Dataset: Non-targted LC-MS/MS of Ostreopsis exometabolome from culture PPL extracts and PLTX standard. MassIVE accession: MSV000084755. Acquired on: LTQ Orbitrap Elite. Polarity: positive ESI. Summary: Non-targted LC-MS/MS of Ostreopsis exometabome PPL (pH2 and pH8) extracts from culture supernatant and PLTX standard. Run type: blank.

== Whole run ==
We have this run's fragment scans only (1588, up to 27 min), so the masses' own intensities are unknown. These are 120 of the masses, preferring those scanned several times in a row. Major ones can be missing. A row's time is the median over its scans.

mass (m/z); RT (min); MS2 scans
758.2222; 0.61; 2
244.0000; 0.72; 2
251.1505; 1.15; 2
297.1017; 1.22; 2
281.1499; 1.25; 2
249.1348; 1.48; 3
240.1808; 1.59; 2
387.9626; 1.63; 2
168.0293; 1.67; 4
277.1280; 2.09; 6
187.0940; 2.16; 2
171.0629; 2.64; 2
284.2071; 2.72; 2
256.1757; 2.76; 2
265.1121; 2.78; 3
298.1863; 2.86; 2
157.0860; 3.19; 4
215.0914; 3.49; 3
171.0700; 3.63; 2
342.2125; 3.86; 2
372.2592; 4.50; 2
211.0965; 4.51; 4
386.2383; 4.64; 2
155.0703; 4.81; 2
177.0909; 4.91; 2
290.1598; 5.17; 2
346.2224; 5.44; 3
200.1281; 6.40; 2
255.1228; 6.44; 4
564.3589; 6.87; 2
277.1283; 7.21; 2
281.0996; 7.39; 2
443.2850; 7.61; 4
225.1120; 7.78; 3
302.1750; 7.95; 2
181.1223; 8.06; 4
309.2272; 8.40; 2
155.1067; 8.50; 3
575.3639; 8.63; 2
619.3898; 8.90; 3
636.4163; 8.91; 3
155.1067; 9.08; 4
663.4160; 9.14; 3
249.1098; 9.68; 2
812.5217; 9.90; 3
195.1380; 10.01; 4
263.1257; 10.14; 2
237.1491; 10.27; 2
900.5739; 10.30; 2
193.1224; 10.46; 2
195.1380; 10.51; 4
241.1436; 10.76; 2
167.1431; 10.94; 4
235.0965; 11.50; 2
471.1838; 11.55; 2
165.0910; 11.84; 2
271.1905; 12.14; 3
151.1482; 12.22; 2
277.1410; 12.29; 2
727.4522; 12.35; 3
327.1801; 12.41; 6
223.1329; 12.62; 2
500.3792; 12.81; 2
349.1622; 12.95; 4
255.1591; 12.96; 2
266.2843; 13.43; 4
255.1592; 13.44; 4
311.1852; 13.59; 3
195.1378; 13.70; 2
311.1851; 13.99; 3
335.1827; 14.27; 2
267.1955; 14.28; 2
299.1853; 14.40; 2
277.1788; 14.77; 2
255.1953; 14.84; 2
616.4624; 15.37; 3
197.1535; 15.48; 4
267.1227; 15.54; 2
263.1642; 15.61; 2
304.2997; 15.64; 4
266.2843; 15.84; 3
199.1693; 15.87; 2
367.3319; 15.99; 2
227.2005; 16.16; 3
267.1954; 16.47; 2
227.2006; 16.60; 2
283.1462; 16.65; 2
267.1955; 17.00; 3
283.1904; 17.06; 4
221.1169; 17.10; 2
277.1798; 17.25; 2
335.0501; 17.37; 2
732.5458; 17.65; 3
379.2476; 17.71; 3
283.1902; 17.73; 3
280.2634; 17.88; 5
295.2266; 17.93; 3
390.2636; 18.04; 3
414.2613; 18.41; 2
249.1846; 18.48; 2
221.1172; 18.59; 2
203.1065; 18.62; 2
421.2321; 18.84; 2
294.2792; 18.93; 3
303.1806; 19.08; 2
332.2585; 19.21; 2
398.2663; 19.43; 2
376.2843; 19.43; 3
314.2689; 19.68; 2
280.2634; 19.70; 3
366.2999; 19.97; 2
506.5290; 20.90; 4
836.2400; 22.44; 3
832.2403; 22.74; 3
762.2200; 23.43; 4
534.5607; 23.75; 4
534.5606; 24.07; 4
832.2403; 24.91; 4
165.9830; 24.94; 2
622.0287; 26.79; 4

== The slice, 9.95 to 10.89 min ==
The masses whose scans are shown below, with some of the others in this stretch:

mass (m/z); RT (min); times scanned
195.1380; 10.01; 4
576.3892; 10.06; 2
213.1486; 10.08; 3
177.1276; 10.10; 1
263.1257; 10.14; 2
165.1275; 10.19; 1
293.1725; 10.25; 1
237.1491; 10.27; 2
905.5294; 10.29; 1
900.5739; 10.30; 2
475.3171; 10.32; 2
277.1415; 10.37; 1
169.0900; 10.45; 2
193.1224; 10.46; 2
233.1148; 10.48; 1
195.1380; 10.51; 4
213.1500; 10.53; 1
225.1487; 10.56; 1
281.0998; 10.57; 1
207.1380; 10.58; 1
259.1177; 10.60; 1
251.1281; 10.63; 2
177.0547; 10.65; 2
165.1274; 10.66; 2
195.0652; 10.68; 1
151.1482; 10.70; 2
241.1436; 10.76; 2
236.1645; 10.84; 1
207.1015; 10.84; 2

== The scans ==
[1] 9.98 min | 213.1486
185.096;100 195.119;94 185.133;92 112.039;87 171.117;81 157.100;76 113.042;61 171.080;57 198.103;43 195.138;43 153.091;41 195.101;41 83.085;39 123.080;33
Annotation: Tentative composition C12H21O3+.

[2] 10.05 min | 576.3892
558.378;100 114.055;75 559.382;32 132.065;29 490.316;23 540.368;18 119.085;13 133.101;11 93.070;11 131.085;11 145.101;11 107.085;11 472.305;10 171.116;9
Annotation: Ion C33H54NO7+, likely [M+H]+ of C33H53NO7; structure open. (p = 0.72).
Annotated peaks:
  558.378 = C33H52NO6+
  540.368 = C33H50NO5+
  490.316 = C28H44NO6+
  472.305 = C28H42NO5+
  171.116 = C13H15+
  145.101 = C11H13+
  133.101 = C10H13+
  132.065 = C5H10NO3+
  131.085 = C10H11+
  119.085 = C9H11+
  114.055 = C5H8NO2+
  107.085 = C8H11+
  93.070 = C7H9+

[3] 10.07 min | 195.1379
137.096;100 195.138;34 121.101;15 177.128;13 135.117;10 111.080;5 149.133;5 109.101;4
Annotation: Ion formula C12H19O2+; adduct and structure open. (p = 1.00).
Annotated peaks:
  195.138 = C12H19O2+ (precursor)
  177.128 = C12H17O+
  149.133 = C11H17+
  137.096 = C9H13O+
  135.117 = C10H15+
  121.101 = C9H13+
  111.080 = C7H11O+
  109.101 = C8H13+

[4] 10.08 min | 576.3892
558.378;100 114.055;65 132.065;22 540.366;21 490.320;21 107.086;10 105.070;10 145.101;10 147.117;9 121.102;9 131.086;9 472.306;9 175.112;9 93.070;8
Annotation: Ion C33H54NO7+, likely [M+H]+ of C33H53NO7; structure open. (p = 0.72).
Annotated peaks:
  558.378 = C33H52NO6+
  540.366 = C33H50NO5+
  472.306 = C28H42NO5+
  147.117 = C11H15+
  145.101 = C11H13+
  132.065 = C5H10NO3+
  131.086 = C10H11+
  121.102 = C9H13+
  114.055 = C5H8NO2+
  107.086 = C8H11+
  105.070 = C8H9+
  93.070 = C7H9+

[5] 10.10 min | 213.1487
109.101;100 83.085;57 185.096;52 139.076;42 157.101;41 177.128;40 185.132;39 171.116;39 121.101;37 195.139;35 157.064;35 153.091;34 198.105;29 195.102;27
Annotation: Ion formula C12H21O3+; adduct and structure open. A better scan would help confirm this.

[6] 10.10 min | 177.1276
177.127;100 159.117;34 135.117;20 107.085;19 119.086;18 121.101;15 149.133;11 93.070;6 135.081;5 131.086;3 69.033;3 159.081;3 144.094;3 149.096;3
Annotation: Ion formula C12H17O+; adduct and structure open. (p = 1.00).
Annotated peaks:
  177.127 = C12H17O+ (precursor)
  159.117 = C12H15+
  149.133 = C11H17+
  149.096 = C10H13O+
  135.117 = C10H15+
  135.081 = C9H11O+
  131.086 = C10H11+
  121.101 = C9H13+
  119.086 = C9H11+
  107.085 = C8H11+
  93.070 = C7H9+
  69.033 = C4H5O+

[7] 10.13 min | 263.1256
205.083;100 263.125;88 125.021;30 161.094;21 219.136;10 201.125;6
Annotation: Ion C13H20NaO4+, likely [M+Na]+ of C13H20O4; structure open. (p = 0.94).
Annotated peaks:
  263.125 = C13H20NaO4+ (precursor)
  219.136 = C12H20NaO2+
  205.083 = C10H14NaO3+
  201.125 = C12H18NaO+
  161.094 = C9H14NaO+
  125.021 = C4H6NaO3+

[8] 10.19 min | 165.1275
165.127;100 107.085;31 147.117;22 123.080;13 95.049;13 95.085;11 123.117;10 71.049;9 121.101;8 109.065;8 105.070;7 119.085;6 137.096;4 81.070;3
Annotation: Ion formula C11H17O+; adduct and structure open. (p = 1.00).
Annotated peaks:
  165.127 = C11H17O+ (precursor)
  147.117 = C11H15+
  137.096 = C9H13O+
  123.117 = C9H15+
  123.080 = C8H11O+
  121.101 = C9H13+
  119.085 = C9H11+
  109.065 = C7H9O+
  107.085 = C8H11+
  105.070 = C8H9+
  95.085 = C7H11+
  95.049 = C6H7O+
  81.070 = C6H9+
  71.049 = C4H7O+

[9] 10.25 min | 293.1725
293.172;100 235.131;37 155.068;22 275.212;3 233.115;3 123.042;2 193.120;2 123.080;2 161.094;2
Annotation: Tentative composition C15H26NaO4+. (p = 0.65).
Annotated peaks:
  293.172 = C15H26NaO4+ (precursor)
  235.131 = C12H20NaO3+
  233.115 = C12H18NaO3+
  193.120 = C10H18NaO2+
  161.094 = C9H14NaO+
  155.068 = C6H12NaO3+
  123.080 = C8H11O+
  123.042 = C5H8NaO2+

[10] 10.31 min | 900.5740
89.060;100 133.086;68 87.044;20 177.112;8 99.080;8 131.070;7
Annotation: Tentative composition C40H86NO20+. (p = 0.51).
Annotated peaks:
  177.112 = C8H17O4+
  133.086 = C6H13O3+
  131.070 = C6H11O3+
  99.080 = C6H11O+
  89.060 = C4H9O2+
  87.044 = C4H7O2+

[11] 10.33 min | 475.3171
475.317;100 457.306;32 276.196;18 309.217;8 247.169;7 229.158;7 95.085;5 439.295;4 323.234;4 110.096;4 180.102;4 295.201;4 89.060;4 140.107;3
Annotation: Ion formula C27H43N2O5+; adduct and structure open. (p = 0.96).
Annotated peaks:
  475.317 = C27H43N2O5+ (precursor)
  457.306 = C27H41N2O4+
  439.295 = C27H39N2O3+
  309.217 = C17H29N2O3+
  295.201 = C16H27N2O3+
  276.196 = C17H26NO2+
  247.169 = C16H23O2+
  229.158 = C16H21O+
  180.102 = C10H14NO2+
  140.107 = C8H14NO+
  110.096 = C7H12N+
  95.085 = C7H11+

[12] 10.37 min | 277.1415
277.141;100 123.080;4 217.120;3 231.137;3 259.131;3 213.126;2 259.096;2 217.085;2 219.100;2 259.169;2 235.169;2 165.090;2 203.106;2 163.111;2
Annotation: Losses from the precursor: H2O to 259.131, C2H4O2 to 217.120. By mass alone: 123.080 C8H11O+.

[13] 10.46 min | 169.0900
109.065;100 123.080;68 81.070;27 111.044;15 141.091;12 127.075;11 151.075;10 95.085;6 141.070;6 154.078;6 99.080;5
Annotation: By mass alone: 141.070 C11H9+, 95.085 C7H11+.

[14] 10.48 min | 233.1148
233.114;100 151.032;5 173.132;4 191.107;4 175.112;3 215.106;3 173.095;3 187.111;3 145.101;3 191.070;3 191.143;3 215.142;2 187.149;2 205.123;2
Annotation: Ion formula C12H18NaO3+; adduct and structure open. Another ion of the same compound would help confirm this.

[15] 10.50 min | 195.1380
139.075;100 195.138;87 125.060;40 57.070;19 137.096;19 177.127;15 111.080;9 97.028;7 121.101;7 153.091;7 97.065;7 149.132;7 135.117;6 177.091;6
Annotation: Ion formula C12H19O2+; adduct and structure open. (p = 1.00).
Annotated peaks:
  195.138 = C12H19O2+ (precursor)
  177.127 = C12H17O+
  153.091 = C9H13O2+
  149.132 = C11H17+
  139.075 = C8H11O2+
  137.096 = C9H13O+
  135.117 = C10H15+
  125.060 = C7H9O2+
  121.101 = C9H13+
  111.080 = C7H11O+
  97.065 = C6H9O+
  97.028 = C5H5O2+
  57.070 = C4H9+

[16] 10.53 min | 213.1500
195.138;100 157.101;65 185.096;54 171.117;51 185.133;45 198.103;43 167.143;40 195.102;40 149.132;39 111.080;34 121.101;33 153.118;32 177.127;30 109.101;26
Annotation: Losses from the precursor: H2O to 195.138, 2 H2O to 177.127, CH2O2 to 167.143, CH2O2 + H2O to 149.132. By mass alone: 167.143 C11H19O+, 157.101 C12H13+, 149.132 C11H17+, 121.101 C9H13+, 111.080 C7H11O+, 109.101 C8H13+.

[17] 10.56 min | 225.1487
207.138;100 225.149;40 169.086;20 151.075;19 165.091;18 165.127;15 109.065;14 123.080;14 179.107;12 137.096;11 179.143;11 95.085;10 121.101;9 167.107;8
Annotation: Ion C13H21O3+, likely [M+H]+ of C13H20O3; structure open. (p = 0.93).
Annotated peaks:
  225.149 = C13H21O3+ (precursor)
  207.138 = C13H19O2+
  179.143 = C12H19O+
  179.107 = C11H15O2+
  169.086 = C9H13O3+
  167.107 = C10H15O2+
  165.127 = C11H17O+
  165.091 = C10H13O2+
  151.075 = C9H11O2+
  137.096 = C9H13O+
  123.080 = C8H11O+
  121.101 = C9H13+
  109.065 = C7H9O+
  95.085 = C7H11+

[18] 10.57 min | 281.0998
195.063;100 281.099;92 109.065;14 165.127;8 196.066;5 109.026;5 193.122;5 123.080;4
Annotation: Ion C12H18NaO6+, likely [M+Na]+ of C12H18O6; structure open. (p = 0.79).
Ranked candidates for C12H18O6 [M+Na]+:
  CC(=O)C1(C)CC2(O)OC(C)(C(C)=O)OC2(C)O1: 34%
  other: 66%
Annotated peaks:
  281.099 = C12H18NaO6+ (precursor)
  195.063 = C8H12NaO4+
  123.080 = C8H11O+
  109.065 = C7H9O+
  109.026 = C4H6NaO2+

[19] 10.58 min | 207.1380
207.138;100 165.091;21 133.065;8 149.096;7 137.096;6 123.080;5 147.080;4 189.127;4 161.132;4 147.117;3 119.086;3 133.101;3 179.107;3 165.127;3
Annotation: Ion formula C13H19O2+; adduct and structure open. (p = 1.00).
Annotated peaks:
  207.138 = C13H19O2+ (precursor)
  189.127 = C13H17O+
  179.107 = C11H15O2+
  165.127 = C11H17O+
  165.091 = C10H13O2+
  161.132 = C12H17+
  149.096 = C10H13O+
  147.117 = C11H15+
  147.080 = C10H11O+
  137.096 = C9H13O+
  133.101 = C10H13+
  133.065 = C9H9O+
  123.080 = C8H11O+
  119.086 = C9H11+

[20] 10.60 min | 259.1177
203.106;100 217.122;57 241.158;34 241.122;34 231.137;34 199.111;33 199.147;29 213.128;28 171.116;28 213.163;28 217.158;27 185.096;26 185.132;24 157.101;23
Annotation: Elutes with scan 18, and together they fit one molecule, C12H18O6, as [M+Na]+ there and [M+H]+ here. So this ion is probably C12H19O6+.

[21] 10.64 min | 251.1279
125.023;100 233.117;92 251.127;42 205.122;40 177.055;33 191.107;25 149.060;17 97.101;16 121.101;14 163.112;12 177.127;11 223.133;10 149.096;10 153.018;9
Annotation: Ion formula C14H19O4+; adduct and structure open. (p = 1.00).
Annotated peaks:
  251.127 = C14H19O4+ (precursor)
  233.117 = C14H17O3+
  223.133 = C13H19O3+
  205.122 = C13H17O2+
  191.107 = C12H15O2+
  177.127 = C12H17O+
  177.055 = C10H9O3+
  163.112 = C11H15O+
  153.018 = C7H5O4+
  149.096 = C10H13O+
  149.060 = C9H9O2+
  125.023 = C6H5O3+
  121.101 = C9H13+
  97.101 = C7H13+

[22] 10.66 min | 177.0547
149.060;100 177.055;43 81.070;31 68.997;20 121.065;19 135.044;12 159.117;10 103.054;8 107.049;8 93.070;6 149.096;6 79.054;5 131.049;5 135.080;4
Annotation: Ion formula C10H9O3+; adduct and structure open. (p = 1.00).
Annotated peaks:
  177.055 = C10H9O3+ (precursor)
  149.060 = C9H9O2+
  135.044 = C8H7O2+
  131.049 = C9H7O+
  121.065 = C8H9O+
  107.049 = C7H7O+
  103.054 = C8H7+
  93.070 = C7H9+
  79.054 = C6H7+
  68.997 = C3HO2+

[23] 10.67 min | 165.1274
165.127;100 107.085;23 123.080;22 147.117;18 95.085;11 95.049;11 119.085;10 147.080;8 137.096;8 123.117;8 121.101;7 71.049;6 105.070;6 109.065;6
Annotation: Ion formula C11H17O+; adduct and structure open. (p = 1.00).
Annotated peaks:
  165.127 = C11H17O+ (precursor)
  147.117 = C11H15+
  137.096 = C9H13O+
  123.117 = C9H15+
  123.080 = C8H11O+
  121.101 = C9H13+
  119.085 = C9H11+
  109.065 = C7H9O+
  107.085 = C8H11+
  105.070 = C8H9+
  95.085 = C7H11+
  95.049 = C6H7O+
  71.049 = C4H7O+

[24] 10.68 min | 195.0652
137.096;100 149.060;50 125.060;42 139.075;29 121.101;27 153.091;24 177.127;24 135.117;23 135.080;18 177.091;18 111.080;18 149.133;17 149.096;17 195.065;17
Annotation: Ion formula C10H11O4+; adduct and structure open.

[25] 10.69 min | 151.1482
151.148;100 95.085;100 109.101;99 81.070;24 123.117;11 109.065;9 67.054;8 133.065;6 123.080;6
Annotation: Ion formula C11H19+; adduct and structure open. (p = 1.00).
Annotated peaks:
  151.148 = C11H19+ (precursor)
  123.117 = C9H15+
  109.101 = C8H13+
  95.085 = C7H11+
  81.070 = C6H9+
  67.054 = C5H7+

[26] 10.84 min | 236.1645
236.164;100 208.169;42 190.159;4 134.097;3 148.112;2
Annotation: Ion C14H22NO2+, likely [M+H]+ of C14H21NO2; structure open. (p = 0.96). Likely class: Pyridines and derivatives.
Annotated peaks:
  236.164 = C14H22NO2+ (precursor)
  208.169 = C13H22NO+
  190.159 = C13H20N+
  148.112 = C10H14N+
  134.097 = C9H12N+

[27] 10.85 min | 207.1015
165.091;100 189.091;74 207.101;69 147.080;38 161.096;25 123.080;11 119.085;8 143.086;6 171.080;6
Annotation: Ion formula C12H15O3+; adduct and structure open. (p = 1.00).
Annotated peaks:
  207.101 = C12H15O3+ (precursor)
  189.091 = C12H13O2+
  171.080 = C12H11O+
  165.091 = C10H13O2+
  161.096 = C11H13O+
  147.080 = C10H11O+
  143.086 = C11H11+
  123.080 = C8H11O+
  119.085 = C9H11+

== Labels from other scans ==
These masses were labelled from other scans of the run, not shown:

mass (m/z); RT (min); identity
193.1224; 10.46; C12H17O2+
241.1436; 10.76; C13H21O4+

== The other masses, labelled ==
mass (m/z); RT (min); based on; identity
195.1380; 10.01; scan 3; C12H19O2+
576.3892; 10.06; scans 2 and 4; probably C33H53NO7 [M+H]+
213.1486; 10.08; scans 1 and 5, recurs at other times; tentatively C12H21O3+ (perhaps background, or a peak's tail)
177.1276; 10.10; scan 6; C12H17O+
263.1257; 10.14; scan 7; probably C13H20O4 [M+Na]+
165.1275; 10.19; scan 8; C11H17O+
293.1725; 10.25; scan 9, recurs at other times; tentatively C15H26NaO4+ (perhaps background, or a peak's tail)
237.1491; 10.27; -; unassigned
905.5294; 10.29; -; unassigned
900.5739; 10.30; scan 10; tentatively C40H86NO20+
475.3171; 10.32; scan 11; C27H43N2O5+
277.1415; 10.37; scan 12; unassigned
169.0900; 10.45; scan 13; unassigned
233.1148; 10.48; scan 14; probably C12H18NaO3+
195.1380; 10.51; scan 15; C12H19O2+
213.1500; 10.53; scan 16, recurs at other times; unassigned (perhaps background, or a peak's tail)
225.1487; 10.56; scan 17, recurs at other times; probably C13H20O3 [M+H]+ (perhaps background, or a peak's tail)
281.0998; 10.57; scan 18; probably C12H18O6 [M+Na]+
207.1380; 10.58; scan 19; C13H19O2+
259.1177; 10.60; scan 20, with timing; probably [M+H]+ of the molecule that gives 281.0998 (C12H18O6)
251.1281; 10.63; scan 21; C14H19O4+
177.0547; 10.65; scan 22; C10H9O3+
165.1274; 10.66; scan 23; C11H17O+
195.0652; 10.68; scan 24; probably C10H11O4+
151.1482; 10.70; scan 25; C11H19+
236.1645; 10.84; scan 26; probably C14H21NO2 [M+H]+
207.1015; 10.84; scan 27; C12H15O3+

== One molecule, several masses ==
- At 10.57 min, 2 masses probably come from one molecule, C12H18O6: 281.0998 [M+Na]+ and 259.1177 [M+H]+.